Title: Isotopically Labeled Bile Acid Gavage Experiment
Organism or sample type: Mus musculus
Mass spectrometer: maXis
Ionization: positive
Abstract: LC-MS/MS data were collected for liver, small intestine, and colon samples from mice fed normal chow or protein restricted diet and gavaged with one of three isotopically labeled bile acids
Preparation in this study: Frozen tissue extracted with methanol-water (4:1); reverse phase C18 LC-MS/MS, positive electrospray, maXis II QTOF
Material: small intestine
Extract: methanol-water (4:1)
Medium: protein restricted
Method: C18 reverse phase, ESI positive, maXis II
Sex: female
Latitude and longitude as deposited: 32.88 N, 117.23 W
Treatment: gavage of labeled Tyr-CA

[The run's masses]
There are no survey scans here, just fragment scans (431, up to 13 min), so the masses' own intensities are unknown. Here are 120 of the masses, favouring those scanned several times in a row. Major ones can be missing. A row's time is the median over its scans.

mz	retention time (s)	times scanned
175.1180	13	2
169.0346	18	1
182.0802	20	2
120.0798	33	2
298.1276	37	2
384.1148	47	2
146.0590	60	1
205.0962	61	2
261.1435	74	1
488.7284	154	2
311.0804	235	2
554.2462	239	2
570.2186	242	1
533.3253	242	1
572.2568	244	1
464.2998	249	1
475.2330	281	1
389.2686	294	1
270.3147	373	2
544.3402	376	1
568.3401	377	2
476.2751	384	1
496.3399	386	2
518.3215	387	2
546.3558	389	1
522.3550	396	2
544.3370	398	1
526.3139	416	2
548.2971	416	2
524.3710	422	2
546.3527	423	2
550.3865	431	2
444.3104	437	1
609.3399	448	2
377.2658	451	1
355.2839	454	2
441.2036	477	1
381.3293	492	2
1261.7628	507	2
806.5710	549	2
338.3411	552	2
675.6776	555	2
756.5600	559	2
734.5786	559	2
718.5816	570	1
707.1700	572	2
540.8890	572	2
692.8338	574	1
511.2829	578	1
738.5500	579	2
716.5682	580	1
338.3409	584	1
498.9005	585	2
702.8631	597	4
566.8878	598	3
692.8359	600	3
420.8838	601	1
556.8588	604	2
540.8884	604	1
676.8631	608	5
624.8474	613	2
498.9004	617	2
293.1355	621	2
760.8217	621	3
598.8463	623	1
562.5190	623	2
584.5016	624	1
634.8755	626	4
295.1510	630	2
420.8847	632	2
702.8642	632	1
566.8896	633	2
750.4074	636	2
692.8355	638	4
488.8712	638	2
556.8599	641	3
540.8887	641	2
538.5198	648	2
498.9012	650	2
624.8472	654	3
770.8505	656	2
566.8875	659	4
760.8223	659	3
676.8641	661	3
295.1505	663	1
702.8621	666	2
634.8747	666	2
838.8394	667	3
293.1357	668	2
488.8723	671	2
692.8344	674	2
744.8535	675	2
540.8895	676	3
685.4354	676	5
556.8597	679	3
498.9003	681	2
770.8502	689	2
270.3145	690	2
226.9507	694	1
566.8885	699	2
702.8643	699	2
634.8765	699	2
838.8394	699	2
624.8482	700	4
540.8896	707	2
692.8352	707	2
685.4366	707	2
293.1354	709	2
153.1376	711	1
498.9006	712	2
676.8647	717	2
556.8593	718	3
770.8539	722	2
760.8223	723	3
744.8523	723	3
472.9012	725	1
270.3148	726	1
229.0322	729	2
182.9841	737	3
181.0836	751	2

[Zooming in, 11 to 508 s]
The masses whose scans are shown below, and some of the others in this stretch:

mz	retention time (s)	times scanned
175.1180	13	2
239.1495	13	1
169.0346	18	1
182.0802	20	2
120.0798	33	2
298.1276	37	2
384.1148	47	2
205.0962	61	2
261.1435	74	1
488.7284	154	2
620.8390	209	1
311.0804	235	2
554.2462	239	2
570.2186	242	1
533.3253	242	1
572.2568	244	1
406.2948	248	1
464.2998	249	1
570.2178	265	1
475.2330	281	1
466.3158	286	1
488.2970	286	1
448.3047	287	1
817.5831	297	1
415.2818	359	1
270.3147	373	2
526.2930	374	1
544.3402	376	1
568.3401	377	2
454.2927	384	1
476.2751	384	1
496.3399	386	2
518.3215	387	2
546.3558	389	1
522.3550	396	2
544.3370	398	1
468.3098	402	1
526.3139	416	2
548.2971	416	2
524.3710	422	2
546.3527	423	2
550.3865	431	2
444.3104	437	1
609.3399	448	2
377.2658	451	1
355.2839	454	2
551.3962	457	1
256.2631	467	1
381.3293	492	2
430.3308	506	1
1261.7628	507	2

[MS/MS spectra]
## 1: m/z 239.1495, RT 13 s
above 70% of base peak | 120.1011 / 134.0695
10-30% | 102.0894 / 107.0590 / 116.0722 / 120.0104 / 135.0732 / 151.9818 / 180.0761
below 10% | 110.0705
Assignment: Precursor loses C3H9N to 180.0761. Low-mass fragments fit 134.0695 C7H8N3+, 120.1011 C5H14NO2+, 110.0705 C5H8N3+, 107.0590 C6H7N2+. Ranked ion formulas (unconfirmed): C11H19N4O2+ 0.25. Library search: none.

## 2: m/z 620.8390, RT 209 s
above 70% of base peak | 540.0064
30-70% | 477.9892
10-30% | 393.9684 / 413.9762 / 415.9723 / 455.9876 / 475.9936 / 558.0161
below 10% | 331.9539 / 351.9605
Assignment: Reads as inorganic or metal-containing ion.

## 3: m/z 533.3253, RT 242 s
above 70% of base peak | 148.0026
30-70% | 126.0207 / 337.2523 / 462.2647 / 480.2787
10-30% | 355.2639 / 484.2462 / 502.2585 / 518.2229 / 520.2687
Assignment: [M+NH4]+ of C26H45NO7S; probably taurohyocholic acid, CC(CCC(=O)NCCS(=O)(=O)O)C1CCC2C3C(O)C(O)C4CC(O)CCC4(C)C3CCC12C or a near isomer.
Assigned peaks: m/z 126.0207 C2H8NO3S+; m/z 355.2639 C21H39O2S+ loss of C5H10N2O5; m/z 462.2647 C26H40NO4S+
Ranked candidates for C26H45NO7S [M+NH4]+: taurohyocholic acid, CC(CCC(=O)NCCS(=O)(=O)O)C1CCC2C3C(O)C(O)C4CC(O)CCC4(C)C3CCC12C, p=18%; CC(CCC(=O)NCCS(=O)(=O)O)C1CCC2C3(O)CCC4CC(O)CCC4(C)C3CC(O)C12C, p=6%; not listed, p=76%

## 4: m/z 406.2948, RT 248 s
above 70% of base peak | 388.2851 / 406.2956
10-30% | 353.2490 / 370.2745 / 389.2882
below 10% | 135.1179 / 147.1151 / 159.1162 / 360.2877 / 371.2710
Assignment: Low-mass fragments fit 159.1162 C12H15+, 147.1151 C11H15+. Formula: undetermined. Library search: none.

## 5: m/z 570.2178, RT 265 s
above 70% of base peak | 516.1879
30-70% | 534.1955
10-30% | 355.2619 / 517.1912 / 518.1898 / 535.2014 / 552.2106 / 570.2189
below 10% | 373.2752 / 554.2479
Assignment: Precursor loses 2 H2O to 534.1955. Ranked ion formulas (unconfirmed): C21H43NNaO11P2+ 0.10. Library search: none.

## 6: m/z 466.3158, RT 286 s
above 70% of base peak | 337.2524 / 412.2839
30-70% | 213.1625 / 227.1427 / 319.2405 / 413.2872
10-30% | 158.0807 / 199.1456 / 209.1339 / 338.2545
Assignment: Likely glycocholic acid, CC(CCC(=O)NCC(=O)O)C1CCC2C3C(O)CC4CC(O)CCC4(C)C3CC(O)C12C (C26H43NO6, [M+H]+).
Assigned peaks: m/z 158.0807 C7H12NO3+ from *C(C)CCC(=O)NCC(=O)O; m/z 213.1625 C16H21+; m/z 227.1427 C16H19O+; m/z 319.2405 C24H31+; m/z 412.2839 C26H38NO3+ loss of 3 H2O
Ranked candidates for C26H43NO6 [M+H]+: glycocholic acid, CC(CCC(=O)NCC(=O)O)C1CCC2C3C(O)CC4CC(O)CCC4(C)C3CC(O)C12C, p=89%; not listed, p=11%

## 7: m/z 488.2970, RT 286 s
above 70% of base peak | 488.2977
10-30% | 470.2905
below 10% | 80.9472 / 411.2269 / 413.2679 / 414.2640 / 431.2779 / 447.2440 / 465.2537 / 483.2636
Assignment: Appears at about the same time as scan 6, and together they fit one molecule, C26H43NO6, as [M+H]+ there and [M+Na]+ here. The ion is then C26H43NNaO6+.

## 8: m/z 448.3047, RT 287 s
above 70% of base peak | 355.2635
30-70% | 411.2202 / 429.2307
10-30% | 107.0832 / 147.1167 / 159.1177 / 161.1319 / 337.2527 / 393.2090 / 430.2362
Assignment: Ion formula C26H42NO5+; adduct and structure open.

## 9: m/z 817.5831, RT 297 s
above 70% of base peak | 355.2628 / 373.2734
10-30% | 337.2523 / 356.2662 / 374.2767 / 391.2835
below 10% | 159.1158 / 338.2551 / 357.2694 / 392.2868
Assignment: Ion formula C48H81O10+; adduct and structure open. A better scan would help confirm this.

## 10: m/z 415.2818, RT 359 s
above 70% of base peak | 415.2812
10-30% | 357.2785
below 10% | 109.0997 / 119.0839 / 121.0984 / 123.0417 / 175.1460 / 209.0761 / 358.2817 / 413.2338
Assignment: Ion formula C24H40NaO4+; adduct and structure open.
Assigned peaks: m/z 109.0997 C8H13+; m/z 119.0839 C9H11+; m/z 123.0417 C5H8NaO2+; m/z 175.1460 C13H19+; m/z 209.0761 C9H14NaO4+; m/z 415.2812 precursor

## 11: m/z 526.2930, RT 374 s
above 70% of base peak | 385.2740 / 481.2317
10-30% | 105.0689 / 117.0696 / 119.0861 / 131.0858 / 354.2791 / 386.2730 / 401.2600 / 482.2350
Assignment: Best ion formula, uncertain: C27H45NO7P+.

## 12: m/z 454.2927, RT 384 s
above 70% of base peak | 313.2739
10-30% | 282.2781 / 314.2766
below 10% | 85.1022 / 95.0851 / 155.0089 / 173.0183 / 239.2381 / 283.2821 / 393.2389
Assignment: Fragments are those of a lysophosphatidylethanolamine. Mass fits LPE 16:0, C21H44NO7P, as [M+H]+. The spectrum gives chain length, not branching or attachment site.
Assigned peaks: m/z 155.0089 C3H8O5P+; m/z 282.2781 C18H36NO+ loss of C3H9O6P

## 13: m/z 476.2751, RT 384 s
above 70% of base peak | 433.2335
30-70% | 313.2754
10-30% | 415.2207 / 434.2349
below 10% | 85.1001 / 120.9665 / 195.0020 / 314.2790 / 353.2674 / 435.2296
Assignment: Elutes with scan 12, and the two masses fit one molecule, C21H44NO7P, as [M+H]+ there and [M+Na]+ here. The ion is then C21H44NNaO7P+.

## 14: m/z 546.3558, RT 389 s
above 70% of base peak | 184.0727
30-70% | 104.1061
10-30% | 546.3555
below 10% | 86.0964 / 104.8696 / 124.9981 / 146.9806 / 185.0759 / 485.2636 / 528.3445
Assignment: Probably LPC 20:3, C28H52NO7P, as [M+H]+.
Assigned peaks: m/z 86.0964 C5H12N+; m/z 104.1061 C5H14NO+; m/z 184.0727 C5H15NO4P+; m/z 546.3555 precursor

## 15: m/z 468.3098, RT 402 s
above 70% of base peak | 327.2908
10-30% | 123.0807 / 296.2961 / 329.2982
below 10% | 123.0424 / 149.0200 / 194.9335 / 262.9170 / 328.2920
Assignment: Ion formula C22H47NO7P+; adduct and structure open. A better scan would help confirm this.

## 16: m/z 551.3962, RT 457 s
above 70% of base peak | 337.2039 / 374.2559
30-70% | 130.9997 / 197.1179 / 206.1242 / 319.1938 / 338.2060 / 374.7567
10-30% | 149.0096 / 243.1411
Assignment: Formula: undetermined. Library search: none.

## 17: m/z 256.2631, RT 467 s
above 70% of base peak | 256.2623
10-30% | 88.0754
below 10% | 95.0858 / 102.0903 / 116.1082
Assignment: [M+H]+ of C16H33NO; a weak lead is Palmitamide, CCCCCCCCCCCCCCCC(N)=O or something close to it. Class: Fatty Acyls.
Assigned peaks: m/z 88.0754 C4H10NO+ loss of C12H24; m/z 95.0858 C7H11+; m/z 102.0903 C5H12NO+ loss of C11H22; m/z 256.2623 precursor
Ranked candidates for C16H33NO [M+H]+: Palmitamide, CCCCCCCCCCCCCCCC(N)=O, p=44%; not listed, p=56%

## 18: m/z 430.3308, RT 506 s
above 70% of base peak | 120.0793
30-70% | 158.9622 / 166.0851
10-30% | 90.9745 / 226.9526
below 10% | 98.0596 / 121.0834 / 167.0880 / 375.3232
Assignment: Tentatively the lipid FA 18:1 amide of phenylalanine (C27H43NO3, [M+H]+).
Assigned peaks: m/z 98.0596 C5H8NO+; m/z 120.0793 C8H10N+; m/z 166.0851 C9H12NO2+; m/z 375.3232 C25H43O2+ loss of C2HNO

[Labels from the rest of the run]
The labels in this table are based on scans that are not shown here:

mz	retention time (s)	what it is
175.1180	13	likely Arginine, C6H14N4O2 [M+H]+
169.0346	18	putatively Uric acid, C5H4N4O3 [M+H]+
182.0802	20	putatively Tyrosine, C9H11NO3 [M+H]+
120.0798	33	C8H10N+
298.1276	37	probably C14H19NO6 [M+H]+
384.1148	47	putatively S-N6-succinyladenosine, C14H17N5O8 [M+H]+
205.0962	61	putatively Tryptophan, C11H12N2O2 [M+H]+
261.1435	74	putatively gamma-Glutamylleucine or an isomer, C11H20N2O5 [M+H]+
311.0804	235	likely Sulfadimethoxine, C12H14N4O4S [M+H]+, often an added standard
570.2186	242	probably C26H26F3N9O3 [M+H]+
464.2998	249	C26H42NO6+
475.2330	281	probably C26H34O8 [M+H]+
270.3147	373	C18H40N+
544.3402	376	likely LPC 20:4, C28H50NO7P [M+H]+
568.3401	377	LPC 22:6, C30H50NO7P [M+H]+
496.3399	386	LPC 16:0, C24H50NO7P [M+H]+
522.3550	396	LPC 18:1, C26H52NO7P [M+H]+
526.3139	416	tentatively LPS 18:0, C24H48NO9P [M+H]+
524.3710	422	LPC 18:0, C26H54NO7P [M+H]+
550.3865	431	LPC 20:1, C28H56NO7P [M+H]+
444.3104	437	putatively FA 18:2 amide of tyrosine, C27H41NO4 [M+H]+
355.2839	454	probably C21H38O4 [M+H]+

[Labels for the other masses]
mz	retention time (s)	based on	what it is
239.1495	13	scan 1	no label
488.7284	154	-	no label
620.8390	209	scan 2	probably an inorganic or metal-containing ion
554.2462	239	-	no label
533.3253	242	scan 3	likely taurohyocholic acid or an isomer, C26H45NO7S [M+NH4]+
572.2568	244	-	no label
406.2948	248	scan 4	no label
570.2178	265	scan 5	no label
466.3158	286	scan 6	likely glycocholic acid, C26H43NO6 [M+H]+
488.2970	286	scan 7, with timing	probably [M+Na]+ of the molecule that gives 466.3158 (likely glycocholic acid)
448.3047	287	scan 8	probably C26H42NO5+
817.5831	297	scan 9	probably C48H81O10+
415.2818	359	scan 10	C24H40NaO4+
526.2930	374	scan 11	tentatively C27H45NO7P+
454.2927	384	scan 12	LPE 16:0, C21H44NO7P [M+H]+
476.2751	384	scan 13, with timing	probably [M+Na]+ of the molecule that gives 454.2927 (LPE 16:0)
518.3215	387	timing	probably [M+Na]+ of the molecule that gives 496.3399 (LPC 16:0)
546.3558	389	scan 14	likely LPC 20:3, C28H52NO7P [M+H]+
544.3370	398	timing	probably [M+Na]+ of the molecule that gives 522.3550 (LPC 18:1)
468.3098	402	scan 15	probably C22H47NO7P+
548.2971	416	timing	probably [M+Na]+ of the molecule that gives 526.3139 (tentatively LPS 18:0)
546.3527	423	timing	probably [M+Na]+ of the molecule that gives 524.3710 (LPC 18:0)
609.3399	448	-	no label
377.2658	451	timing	probably [M+Na]+ of the molecule that gives 355.2839 (C21H38O4)
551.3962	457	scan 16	no label
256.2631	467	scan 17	tentatively Palmitamide or an isomer, C16H33NO [M+H]+, usually a lab contaminant
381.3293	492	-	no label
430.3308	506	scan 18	tentatively FA 18:1 amide of phenylalanine, C27H43NO3 [M+H]+
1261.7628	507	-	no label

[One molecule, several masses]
- At 286 s, 2 masses probably come from one molecule, likely glycocholic acid (C26H43NO6): 466.3158 [M+H]+ and 488.2970 [M+Na]+.
- At 384 s, 2 masses probably come from one molecule, LPE 16:0 (C21H44NO7P): 454.2927 [M+H]+ and 476.2751 [M+Na]+.
- At 386 s, 2 masses probably come from one molecule, LPC 16:0 (C24H50NO7P): 496.3399 [M+H]+ and 518.3215 [M+Na]+.
- At 396 s, 2 masses probably come from one molecule, LPC 18:1 (C26H52NO7P): 522.3550 [M+H]+ and 544.3370 [M+Na]+.
- At 416 s, 2 masses probably come from one molecule, tentatively LPS 18:0 (C24H48NO9P): 526.3139 [M+H]+ and 548.2971 [M+Na]+.
- At 422 s, 2 masses probably come from one molecule, LPC 18:0 (C26H54NO7P): 524.3710 [M+H]+ and 546.3527 [M+Na]+.
- At 454 s, 2 masses probably come from one molecule, C21H38O4: 355.2839 [M+H]+ and 377.2658 [M+Na]+.